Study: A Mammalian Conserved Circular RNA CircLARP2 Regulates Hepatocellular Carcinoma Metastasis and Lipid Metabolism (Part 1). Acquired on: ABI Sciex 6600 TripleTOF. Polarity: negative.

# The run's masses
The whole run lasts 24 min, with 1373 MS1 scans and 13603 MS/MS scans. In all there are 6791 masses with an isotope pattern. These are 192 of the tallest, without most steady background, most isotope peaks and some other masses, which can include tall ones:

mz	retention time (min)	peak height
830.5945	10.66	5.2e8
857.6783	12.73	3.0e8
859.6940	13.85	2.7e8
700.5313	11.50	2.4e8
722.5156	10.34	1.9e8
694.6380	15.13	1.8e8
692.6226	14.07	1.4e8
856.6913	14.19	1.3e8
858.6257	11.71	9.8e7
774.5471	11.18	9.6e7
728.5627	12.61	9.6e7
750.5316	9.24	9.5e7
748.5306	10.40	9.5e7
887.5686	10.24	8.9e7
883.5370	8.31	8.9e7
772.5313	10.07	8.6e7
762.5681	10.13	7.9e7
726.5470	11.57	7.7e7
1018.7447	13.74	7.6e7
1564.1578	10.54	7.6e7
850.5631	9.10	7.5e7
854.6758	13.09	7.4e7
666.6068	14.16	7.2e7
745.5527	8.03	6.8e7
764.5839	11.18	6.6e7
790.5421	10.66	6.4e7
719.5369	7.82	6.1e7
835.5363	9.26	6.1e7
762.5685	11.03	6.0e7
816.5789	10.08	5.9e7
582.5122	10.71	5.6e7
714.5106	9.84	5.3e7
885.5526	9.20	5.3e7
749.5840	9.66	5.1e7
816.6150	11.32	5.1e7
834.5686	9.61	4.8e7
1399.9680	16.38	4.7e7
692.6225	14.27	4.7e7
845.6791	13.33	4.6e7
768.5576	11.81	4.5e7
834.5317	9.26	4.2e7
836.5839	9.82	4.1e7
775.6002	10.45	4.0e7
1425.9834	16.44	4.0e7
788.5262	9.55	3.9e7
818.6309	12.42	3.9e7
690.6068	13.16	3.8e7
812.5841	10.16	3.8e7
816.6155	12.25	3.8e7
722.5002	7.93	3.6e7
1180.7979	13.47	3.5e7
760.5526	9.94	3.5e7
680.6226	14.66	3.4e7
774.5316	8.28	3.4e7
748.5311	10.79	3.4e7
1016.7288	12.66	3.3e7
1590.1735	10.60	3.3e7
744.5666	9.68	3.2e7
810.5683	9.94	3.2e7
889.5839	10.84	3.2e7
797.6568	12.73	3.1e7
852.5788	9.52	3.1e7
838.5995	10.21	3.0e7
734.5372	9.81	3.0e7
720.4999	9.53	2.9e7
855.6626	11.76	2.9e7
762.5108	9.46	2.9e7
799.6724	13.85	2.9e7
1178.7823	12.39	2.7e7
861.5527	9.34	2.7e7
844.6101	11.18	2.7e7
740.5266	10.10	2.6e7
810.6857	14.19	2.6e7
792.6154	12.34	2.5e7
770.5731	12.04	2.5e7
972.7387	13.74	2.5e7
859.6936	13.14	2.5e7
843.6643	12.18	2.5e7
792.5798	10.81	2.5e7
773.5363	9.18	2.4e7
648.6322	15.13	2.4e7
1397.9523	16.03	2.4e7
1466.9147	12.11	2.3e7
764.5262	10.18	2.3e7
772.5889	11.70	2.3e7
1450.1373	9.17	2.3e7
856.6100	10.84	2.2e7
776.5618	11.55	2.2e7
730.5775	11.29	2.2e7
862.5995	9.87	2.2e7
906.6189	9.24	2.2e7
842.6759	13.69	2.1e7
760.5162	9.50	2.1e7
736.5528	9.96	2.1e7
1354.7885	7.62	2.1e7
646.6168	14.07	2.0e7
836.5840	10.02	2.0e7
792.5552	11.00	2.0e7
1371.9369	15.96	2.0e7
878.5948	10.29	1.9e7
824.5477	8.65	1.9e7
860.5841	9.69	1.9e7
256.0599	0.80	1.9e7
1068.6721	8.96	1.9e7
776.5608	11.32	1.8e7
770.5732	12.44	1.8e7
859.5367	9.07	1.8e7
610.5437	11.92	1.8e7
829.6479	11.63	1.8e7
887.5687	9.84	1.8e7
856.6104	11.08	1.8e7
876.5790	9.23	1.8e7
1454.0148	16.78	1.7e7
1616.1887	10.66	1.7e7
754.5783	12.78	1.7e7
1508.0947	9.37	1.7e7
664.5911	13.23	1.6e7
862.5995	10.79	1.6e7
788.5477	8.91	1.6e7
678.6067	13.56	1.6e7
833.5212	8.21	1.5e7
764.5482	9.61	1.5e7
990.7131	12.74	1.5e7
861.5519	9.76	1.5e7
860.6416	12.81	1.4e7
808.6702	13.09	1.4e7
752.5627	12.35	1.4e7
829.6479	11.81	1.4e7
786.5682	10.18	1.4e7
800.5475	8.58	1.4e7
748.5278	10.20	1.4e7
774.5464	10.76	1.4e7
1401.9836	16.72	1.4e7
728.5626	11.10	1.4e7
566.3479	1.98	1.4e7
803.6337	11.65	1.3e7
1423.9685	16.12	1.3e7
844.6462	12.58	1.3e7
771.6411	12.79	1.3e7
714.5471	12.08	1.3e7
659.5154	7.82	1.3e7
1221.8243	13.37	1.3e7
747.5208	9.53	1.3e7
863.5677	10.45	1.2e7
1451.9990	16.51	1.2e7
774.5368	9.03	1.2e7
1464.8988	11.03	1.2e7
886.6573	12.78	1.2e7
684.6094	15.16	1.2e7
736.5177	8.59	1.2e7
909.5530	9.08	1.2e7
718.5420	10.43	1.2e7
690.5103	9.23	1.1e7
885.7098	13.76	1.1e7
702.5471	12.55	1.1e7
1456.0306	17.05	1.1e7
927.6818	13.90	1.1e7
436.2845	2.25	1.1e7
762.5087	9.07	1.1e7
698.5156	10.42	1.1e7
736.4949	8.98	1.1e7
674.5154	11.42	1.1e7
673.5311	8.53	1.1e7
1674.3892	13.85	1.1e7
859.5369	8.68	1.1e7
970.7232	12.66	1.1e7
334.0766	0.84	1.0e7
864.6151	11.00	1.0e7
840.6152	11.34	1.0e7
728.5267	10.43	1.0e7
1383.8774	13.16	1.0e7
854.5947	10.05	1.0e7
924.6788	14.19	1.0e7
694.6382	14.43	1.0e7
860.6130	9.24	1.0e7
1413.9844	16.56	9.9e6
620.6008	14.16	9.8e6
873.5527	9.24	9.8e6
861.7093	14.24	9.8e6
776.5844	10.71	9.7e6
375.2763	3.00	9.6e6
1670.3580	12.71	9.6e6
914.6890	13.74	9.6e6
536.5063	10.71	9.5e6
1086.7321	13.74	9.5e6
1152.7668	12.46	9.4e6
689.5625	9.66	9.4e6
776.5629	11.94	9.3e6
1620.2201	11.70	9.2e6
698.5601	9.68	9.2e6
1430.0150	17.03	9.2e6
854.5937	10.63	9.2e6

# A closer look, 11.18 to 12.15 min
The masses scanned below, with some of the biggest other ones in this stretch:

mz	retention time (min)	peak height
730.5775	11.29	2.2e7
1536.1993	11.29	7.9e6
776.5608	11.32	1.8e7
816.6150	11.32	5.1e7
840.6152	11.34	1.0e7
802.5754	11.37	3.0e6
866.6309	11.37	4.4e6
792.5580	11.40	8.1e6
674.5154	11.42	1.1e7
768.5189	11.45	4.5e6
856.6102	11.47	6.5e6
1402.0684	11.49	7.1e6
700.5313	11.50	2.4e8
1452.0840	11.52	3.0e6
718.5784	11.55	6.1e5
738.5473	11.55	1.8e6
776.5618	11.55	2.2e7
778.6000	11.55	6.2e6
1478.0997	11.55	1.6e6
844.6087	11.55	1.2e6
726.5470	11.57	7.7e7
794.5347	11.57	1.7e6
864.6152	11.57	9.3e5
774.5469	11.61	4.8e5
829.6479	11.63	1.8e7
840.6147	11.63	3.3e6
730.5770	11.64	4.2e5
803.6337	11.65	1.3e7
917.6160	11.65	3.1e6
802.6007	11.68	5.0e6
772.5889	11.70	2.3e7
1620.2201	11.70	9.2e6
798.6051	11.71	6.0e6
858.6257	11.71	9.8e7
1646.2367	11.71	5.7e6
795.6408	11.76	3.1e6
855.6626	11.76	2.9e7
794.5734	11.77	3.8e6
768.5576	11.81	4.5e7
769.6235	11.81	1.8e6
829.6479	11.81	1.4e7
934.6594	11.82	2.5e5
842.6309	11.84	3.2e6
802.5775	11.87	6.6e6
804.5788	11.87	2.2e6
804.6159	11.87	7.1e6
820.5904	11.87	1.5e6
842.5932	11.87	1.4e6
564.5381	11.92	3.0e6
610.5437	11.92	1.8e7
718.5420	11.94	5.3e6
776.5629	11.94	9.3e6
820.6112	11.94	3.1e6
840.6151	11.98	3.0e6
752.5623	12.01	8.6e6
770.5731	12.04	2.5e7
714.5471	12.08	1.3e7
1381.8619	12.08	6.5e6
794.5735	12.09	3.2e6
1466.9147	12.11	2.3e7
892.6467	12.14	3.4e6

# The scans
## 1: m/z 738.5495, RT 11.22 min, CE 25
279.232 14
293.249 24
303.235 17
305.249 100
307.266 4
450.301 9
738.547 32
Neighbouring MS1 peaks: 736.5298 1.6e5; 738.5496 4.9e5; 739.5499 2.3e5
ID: C42H77NO7P-; most likely C42H78NO7P as [M-H]-. No structure assigned. Confidence 0.99. Class: Glycerophospholipids.
Annotated peaks:
293.249 C19H33O2-
303.235 C20H31O2-
305.249 C20H33O2-
450.301 C22H45NO6P-
738.547 precursor

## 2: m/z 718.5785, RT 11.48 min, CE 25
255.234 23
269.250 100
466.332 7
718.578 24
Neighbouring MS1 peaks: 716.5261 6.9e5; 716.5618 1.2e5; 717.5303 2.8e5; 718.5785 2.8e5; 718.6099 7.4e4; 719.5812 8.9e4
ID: Ion formula C40H81NO7P-; adduct and structure open. Confidence 0.97. Class: Glycerophospholipids.
Annotated peaks:
255.234 C16H31O2-
269.250 C17H33O2-
466.332 C23H49NO6P-
718.578 precursor

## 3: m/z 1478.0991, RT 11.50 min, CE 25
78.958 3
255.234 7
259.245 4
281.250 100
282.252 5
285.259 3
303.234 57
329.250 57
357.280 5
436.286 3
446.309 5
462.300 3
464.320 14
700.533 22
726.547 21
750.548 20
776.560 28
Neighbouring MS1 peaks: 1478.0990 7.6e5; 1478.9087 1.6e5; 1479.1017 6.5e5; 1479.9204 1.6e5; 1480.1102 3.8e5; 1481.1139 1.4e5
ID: Ion formula C84H155N2O14P2-; adduct and structure open. Confidence 0.94. Class: Glycerophospholipids. This ion alone may not settle the call.
Annotated peaks:
255.234 C16H31O2-
281.250 C18H33O2-
303.234 C20H31O2-
446.309 C30H40NO2-

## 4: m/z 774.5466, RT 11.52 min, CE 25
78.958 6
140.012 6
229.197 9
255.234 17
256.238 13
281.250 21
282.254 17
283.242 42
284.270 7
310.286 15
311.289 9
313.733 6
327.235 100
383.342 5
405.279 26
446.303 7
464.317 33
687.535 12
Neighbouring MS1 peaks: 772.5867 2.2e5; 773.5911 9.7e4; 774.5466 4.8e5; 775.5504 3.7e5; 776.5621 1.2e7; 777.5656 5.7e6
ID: C45H77NO7P-; most likely C45H78NO7P as [M-H]-. No structure assigned. Confidence 0.92. Class: Glycerophospholipids.
Annotated peaks:
140.012 C2H7NO4P-
229.197 C17H25-
255.234 C16H31O2-
281.250 C18H33O2-
327.235 C22H31O2-
405.279 C21H42O5P-
464.317 C23H47NO6P-

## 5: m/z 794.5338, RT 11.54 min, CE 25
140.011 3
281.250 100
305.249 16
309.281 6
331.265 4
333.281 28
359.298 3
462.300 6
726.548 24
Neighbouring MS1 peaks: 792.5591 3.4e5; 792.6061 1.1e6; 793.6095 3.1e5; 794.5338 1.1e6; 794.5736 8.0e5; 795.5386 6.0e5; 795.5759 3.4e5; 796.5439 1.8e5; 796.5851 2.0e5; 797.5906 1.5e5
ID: Ion formula C42H78NNaO9P-; adduct and structure open. Confidence 0.95. Class: Glycerophospholipids. This ion alone may not settle the call.
Annotated peaks:
281.250 C18H33O2-
305.249 C20H33O2-
309.281 C20H37O2-
333.281 C22H37O2-
462.300 C23H45NO6P-
726.548 C41H77NO7P- (loss of CHNaO2)

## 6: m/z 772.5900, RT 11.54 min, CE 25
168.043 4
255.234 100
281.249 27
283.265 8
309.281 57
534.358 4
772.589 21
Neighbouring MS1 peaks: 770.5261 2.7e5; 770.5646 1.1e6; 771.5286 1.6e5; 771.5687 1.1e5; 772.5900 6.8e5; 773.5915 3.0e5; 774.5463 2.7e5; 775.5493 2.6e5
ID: C43H83NO8P-; most likely C43H84NO8P as [M-H]-. No structure assigned. Confidence 0.95. Class: Glycerophospholipids.
Annotated peaks:
255.234 C16H31O2-
281.249 C18H33O2-
283.265 C18H35O2-
309.281 C20H37O2-
772.589 precursor

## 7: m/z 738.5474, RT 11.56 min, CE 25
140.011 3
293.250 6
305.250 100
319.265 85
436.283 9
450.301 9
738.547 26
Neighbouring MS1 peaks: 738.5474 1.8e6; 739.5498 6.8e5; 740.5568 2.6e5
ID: C42H77NO7P-; most likely C42H78NO7P as [M-H]-. No structure assigned. Confidence 0.96. Class: Glycerophospholipids.
Annotated peaks:
293.250 C19H33O2-
305.250 C20H33O2-
319.265 C21H35O2-
450.301 C22H45NO6P-
738.547 precursor

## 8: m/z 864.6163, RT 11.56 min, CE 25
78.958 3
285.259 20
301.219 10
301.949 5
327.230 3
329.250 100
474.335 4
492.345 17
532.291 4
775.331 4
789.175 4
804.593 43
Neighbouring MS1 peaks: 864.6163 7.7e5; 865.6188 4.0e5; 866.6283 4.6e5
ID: C49H87NO9P-; most likely C48H86NO7P as [M+HCOO]-. No structure assigned. Confidence 0.95. Class: Glycerophospholipids.
Annotated peaks:
285.259 C21H33-
301.219 C20H29O2-
329.250 C22H33O2-
804.593 C47H83NO7P- (loss of C2H4O2)

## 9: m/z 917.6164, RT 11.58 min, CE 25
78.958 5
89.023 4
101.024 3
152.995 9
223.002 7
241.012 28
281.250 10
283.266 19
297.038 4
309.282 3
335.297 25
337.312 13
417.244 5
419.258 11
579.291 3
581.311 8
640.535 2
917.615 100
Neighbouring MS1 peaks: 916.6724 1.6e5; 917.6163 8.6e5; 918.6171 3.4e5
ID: [M-H]- of PI 40:2, C49H91O13P (rule-based lipid annotation). Only the total of carbons and double bonds is known.
Annotated peaks:
101.024 C4H5O3-
223.002 C6H8O7P-
241.012 C6H10O8P-
281.250 C18H33O2-
283.266 C18H35O2-
297.038 C9H14O9P-
309.282 C20H37O2-
335.297 C22H39O2-
337.312 C22H41O2-
417.244 C28H33O3-
419.258 C21H40O6P-
581.311 C27H50O11P-
917.615 precursor

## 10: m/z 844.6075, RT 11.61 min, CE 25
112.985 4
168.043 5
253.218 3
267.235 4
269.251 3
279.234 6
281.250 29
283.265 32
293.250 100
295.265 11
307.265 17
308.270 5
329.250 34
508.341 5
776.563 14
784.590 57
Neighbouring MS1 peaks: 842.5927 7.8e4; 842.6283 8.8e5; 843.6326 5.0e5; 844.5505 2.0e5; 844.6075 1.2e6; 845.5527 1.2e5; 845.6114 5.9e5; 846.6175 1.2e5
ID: [M+HCOO]- of PC 18:0_19:2, C45H86NO8P (rule-based lipid annotation).
Annotated peaks:
279.234 C18H31O2-
281.250 C18H33O2-
283.265 C18H35O2-
293.250 C19H33O2-
295.265 C19H35O2-
307.265 C20H35O2-
329.250 C22H33O2-
508.341 C25H51NO7P-
776.563 C45H79NO7P-
784.590 C44H83NO8P- (loss of C2H4O2)

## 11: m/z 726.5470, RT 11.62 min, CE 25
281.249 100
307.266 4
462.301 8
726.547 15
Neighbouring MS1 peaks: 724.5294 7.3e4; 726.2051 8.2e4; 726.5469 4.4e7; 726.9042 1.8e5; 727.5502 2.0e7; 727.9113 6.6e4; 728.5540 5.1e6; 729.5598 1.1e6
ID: Lipid PE O-36:3 (C41H78NO7P, [M-H]-); chains and positions are not fixed. Confidence 0.98.
Annotated peaks:
281.249 C18H33O2-
462.301 C23H45NO6P-
726.547 precursor

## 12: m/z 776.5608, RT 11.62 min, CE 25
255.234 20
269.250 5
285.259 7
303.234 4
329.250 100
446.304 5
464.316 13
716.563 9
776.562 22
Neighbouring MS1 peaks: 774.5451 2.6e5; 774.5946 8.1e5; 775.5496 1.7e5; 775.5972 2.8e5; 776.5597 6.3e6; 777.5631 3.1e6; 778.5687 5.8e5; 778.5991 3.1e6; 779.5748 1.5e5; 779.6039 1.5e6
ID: C45H79NO7P-; most likely C45H80NO7P as [M-H]-. No structure assigned. Confidence 0.97. Class: Glycerophospholipids.
Annotated peaks:
255.234 C16H31O2-
285.259 C21H33-
303.234 C20H31O2-
329.250 C22H33O2-
446.304 C23H45NO5P-
464.316 C23H47NO6P-
776.562 precursor

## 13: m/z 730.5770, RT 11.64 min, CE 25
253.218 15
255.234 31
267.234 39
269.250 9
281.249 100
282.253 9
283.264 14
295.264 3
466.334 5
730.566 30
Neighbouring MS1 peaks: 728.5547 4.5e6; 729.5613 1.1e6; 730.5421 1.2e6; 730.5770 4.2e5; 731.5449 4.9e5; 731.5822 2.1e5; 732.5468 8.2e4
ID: Ion formula C41H81NO7P-; adduct and structure open. Confidence 0.99. Class: Glycerophospholipids.
Annotated peaks:
253.218 C16H29O2-
255.234 C16H31O2-
267.234 C17H31O2-
269.250 C17H33O2-
281.249 C18H33O2-
283.264 C18H35O2-

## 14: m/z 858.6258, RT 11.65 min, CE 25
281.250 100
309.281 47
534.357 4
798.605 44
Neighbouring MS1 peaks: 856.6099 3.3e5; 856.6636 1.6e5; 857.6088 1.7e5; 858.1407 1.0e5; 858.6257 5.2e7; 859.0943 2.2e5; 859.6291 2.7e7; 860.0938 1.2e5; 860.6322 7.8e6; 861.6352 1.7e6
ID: PC 18:1_20:1, C46H88NO8P, [M+HCOO]-; phosphatidylcholine by its class-specific fragments.
Annotated peaks:
281.250 C18H33O2-
309.281 C20H37O2-
798.605 C45H85NO8P- (loss of C2H4O2)

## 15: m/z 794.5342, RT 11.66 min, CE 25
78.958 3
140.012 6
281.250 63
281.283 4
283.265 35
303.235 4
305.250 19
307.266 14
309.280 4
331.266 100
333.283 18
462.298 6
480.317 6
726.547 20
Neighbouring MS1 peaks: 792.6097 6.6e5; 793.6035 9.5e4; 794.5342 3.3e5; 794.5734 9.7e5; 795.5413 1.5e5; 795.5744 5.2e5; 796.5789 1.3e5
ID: Elutes with scan 11, and together they fit one molecule, C41H78NO7P, as [M-H]- there and [M-H+HCOONa]- here. Lipid PE O-36:3 (C41H78NO7P, [M-H+HCOONa]-); chains and positions are not fixed. This ion alone may not settle the call. Confidence 0.90.
Annotated peaks:
281.250 C18H33O2-
283.265 C18H35O2-
305.250 C20H33O2-
307.266 C20H35O2-
331.266 C22H35O2-
462.298 C21H46NNaO6P-
726.547 C41H77NO7P- (loss of CHNaO2)

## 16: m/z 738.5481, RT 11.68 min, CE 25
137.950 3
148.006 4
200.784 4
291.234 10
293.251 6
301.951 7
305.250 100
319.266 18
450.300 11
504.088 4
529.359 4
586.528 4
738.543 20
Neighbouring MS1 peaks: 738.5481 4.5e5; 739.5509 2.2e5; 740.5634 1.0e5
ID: C42H77NO7P-; most likely C42H78NO7P as [M-H]-. No structure assigned. Confidence 0.96.
Annotated peaks:
291.234 C19H31O2-
305.250 C20H33O2-
450.300 C22H45NO6P-
738.543 precursor

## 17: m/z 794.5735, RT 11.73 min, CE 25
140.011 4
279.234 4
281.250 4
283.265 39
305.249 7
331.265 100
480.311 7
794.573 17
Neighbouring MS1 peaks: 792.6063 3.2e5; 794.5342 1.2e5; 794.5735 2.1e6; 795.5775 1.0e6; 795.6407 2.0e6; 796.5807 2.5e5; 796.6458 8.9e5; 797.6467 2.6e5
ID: Level 3: PE 18:0_22:4 | C45H82NO8P | [M-H]-.
Annotated peaks:
140.011 C2H7NO4P-
281.250 C18H33O2-
283.265 C18H35O2-
305.249 C20H33O2-
331.265 C22H35O2-
480.311 C23H47NO7P-
794.573 precursor

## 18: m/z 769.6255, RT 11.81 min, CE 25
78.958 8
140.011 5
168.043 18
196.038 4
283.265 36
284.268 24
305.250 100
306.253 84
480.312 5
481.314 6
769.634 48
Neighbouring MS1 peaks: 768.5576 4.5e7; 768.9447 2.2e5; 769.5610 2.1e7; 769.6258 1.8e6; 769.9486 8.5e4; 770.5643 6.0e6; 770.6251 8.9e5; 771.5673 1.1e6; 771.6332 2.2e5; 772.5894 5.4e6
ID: Ion formula C44H86N2O6P-; adduct and structure open. This ion alone may not settle the call. Confidence 0.94.
Annotated peaks:
140.011 C2H7NO4P-
168.043 C4H11NO4P-
196.038 C5H11NO5P-
283.265 C18H35O2-
305.250 C20H33O2-
769.634 precursor

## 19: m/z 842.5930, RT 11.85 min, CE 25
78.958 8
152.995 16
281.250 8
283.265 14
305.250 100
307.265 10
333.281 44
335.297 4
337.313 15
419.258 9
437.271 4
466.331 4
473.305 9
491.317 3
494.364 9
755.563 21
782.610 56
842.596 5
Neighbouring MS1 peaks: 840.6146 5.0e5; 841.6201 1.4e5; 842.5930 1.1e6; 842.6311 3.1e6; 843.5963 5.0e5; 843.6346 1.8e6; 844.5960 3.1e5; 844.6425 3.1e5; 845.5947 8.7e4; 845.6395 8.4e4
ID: Ion formula C46H85NO10P-; adduct and structure open. Confidence 0.95. Class: Glycerophospholipids.
Annotated peaks:
152.995 C3H6O5P-
281.250 C18H33O2-
283.265 C18H35O2-
305.250 C20H33O2-
307.265 C20H35O2-
333.281 C22H37O2-
335.297 C22H39O2-
337.313 C22H41O2-
419.258 C21H40O6P-
473.305 C25H46O6P-
494.364 C25H53NO6P-
755.563 C43H80O8P- (loss of C3H5NO2)
842.596 precursor

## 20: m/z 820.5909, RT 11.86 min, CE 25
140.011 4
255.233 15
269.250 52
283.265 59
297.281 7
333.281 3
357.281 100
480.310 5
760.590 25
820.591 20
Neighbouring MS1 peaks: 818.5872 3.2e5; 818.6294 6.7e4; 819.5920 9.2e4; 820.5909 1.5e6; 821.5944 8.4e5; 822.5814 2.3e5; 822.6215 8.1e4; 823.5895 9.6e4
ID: The fragments point to phosphatidylethanolamine: PE 18:0_24:5, C47H84NO8P, [M-H]-.
Annotated peaks:
255.233 C16H31O2-
269.250 C17H33O2-
283.265 C18H35O2-
297.281 C19H37O2-
357.281 C24H37O2-
480.310 C23H47NO7P-
820.591 precursor

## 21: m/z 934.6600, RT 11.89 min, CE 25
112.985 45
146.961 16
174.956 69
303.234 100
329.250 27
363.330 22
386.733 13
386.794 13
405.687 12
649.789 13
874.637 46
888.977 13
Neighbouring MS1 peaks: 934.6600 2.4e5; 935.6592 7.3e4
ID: The fragments point to phosphatidylcholine: PC 20:4_24:2, C52H92NO8P, [M+HCOO]-. Double-bond positions are not determined.
Annotated peaks:
303.234 C20H31O2-
329.250 C22H33O2-
874.637 C51H89NO8P- (loss of C2H4O2)

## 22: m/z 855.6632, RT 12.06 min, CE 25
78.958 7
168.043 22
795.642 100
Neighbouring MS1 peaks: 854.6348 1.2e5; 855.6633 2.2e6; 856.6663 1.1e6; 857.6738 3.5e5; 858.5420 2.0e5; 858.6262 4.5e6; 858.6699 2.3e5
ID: C48H92N2O8P-; most likely C47H91N2O6P as [M+HCOO]-. No structure assigned. Confidence 0.99. Class: Sphingolipids.
Annotated peaks:
168.043 C4H11NO4P-
795.642 C46H88N2O6P- (loss of C2H4O2)

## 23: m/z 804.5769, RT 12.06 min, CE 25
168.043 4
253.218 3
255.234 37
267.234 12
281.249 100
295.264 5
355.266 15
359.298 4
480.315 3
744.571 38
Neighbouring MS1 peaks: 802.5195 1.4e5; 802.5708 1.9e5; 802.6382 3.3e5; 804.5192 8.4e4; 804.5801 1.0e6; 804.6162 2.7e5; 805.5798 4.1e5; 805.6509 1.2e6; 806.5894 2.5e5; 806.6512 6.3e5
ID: Lipid PC 34:1 (C42H82NO8P, [M+HCOO]-); chains and positions are not fixed. Confidence 0.96.
Annotated peaks:
255.234 C16H31O2-
267.234 C17H31O2-
281.249 C18H33O2-
295.264 C19H35O2-
355.266 C24H35O2-
359.298 C24H39O2-

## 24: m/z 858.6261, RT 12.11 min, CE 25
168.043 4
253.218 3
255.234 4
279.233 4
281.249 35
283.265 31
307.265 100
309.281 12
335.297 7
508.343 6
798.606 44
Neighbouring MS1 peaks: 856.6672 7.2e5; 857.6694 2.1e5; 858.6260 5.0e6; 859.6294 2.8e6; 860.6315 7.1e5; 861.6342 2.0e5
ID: Lipid: PC 38:2 (C46H88NO8P, [M+HCOO]-).
Annotated peaks:
279.233 C18H31O2-
281.249 C18H33O2-
283.265 C18H35O2-
307.265 C20H35O2-
309.281 C20H37O2-
335.297 C22H39O2-
508.343 C25H51NO7P-
798.606 C45H85NO8P- (loss of C2H4O2)

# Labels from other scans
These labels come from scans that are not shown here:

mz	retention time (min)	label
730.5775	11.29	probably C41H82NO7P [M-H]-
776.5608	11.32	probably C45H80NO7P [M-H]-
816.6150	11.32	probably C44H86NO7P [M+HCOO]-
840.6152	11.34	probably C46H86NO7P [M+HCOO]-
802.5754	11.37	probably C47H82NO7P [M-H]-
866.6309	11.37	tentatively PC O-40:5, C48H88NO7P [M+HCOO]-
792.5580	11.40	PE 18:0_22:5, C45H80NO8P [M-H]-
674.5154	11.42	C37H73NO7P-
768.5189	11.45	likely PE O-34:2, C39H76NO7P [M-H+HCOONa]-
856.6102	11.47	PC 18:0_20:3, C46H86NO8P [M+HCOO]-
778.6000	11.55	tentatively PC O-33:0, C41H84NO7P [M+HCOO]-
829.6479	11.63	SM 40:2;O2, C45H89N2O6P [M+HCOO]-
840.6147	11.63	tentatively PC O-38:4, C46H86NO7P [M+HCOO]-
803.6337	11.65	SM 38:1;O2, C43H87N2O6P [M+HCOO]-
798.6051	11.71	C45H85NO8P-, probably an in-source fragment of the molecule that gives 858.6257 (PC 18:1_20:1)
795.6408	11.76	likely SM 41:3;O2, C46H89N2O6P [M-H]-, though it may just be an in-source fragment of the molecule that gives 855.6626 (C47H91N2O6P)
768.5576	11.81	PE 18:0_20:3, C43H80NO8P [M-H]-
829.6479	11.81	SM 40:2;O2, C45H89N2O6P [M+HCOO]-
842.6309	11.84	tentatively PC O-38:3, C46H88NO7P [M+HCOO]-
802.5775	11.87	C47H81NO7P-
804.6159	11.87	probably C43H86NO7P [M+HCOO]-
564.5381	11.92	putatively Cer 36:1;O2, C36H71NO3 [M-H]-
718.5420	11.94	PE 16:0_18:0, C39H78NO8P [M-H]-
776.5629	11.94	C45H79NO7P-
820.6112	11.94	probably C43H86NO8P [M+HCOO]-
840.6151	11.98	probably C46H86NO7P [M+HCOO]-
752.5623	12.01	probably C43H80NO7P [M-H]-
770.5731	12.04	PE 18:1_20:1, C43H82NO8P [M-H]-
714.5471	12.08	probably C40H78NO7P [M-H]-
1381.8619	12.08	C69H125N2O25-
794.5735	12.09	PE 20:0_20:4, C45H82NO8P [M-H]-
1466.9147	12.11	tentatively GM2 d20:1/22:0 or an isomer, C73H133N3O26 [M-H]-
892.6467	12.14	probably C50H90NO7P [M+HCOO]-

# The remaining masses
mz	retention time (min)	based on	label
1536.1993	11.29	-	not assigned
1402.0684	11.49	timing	probably [2M-H]- of the molecule that gives 768.5189 (likely PE O-34:2)
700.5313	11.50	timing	probably [M-H]- of the molecule that gives 768.5189 (likely PE O-34:2)
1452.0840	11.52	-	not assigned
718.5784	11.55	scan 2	C40H81NO7P-
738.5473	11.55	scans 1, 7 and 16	probably C42H78NO7P [M-H]-
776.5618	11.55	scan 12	probably C45H80NO7P [M-H]-
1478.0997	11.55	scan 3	probably C84H155N2O14P2-
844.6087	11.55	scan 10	PC 18:0_19:2, C45H86NO8P [M+HCOO]-
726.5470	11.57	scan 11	PE O-36:3, C41H78NO7P [M-H]-
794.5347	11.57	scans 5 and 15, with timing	probably [M-H+HCOONa]- of the molecule that gives 726.5470 (PE O-36:3)
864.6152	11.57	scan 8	probably C48H86NO7P [M+HCOO]-
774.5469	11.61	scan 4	probably C45H78NO7P [M-H]-
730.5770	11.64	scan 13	C41H81NO7P-
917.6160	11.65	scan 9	PI 40:2, C49H91O13P [M-H]-
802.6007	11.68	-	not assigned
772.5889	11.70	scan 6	probably C43H84NO8P [M-H]-
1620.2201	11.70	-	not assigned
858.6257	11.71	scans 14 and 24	PC 18:1_20:1, C46H88NO8P [M+HCOO]-
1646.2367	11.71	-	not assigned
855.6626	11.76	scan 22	probably C47H91N2O6P [M+HCOO]-
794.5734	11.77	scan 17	PE 18:0_22:4, C45H82NO8P [M-H]-
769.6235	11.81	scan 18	probably C44H86N2O6P-
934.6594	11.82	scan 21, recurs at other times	PC 20:4_24:2, C52H92NO8P [M+HCOO]- (perhaps background, or a peak's tail)
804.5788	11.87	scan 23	PC 34:1, C42H82NO8P [M+HCOO]-
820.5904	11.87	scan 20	PE 18:0_24:5, C47H84NO8P [M-H]-
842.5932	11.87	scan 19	C46H85NO10P-
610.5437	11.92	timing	probably [M+HCOO]- of the molecule that gives 564.5381 (putatively Cer 36:1;O2)

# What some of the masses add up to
- At 11.45 min, 3 masses probably come from one molecule, likely PE O-34:2 (C39H76NO7P): 768.5189 [M-H+HCOONa]-, 700.5313 [M-H]- and 1402.0684 [2M-H]-.
- At 11.57 min, 2 masses probably come from one molecule, PE O-36:3 (C41H78NO7P): 726.5470 [M-H]- and 794.5347 [M-H+HCOONa]-.
- At 11.71 min, 2 masses probably come from one molecule, PC 18:1_20:1 (C46H88NO8P): 858.6257 [M+HCOO]- and 798.6051 fragment.
- At 11.92 min, 2 masses probably come from one molecule, putatively Cer 36:1;O2 (C36H71NO3): 564.5381 [M-H]- and 610.5437 [M+HCOO]-.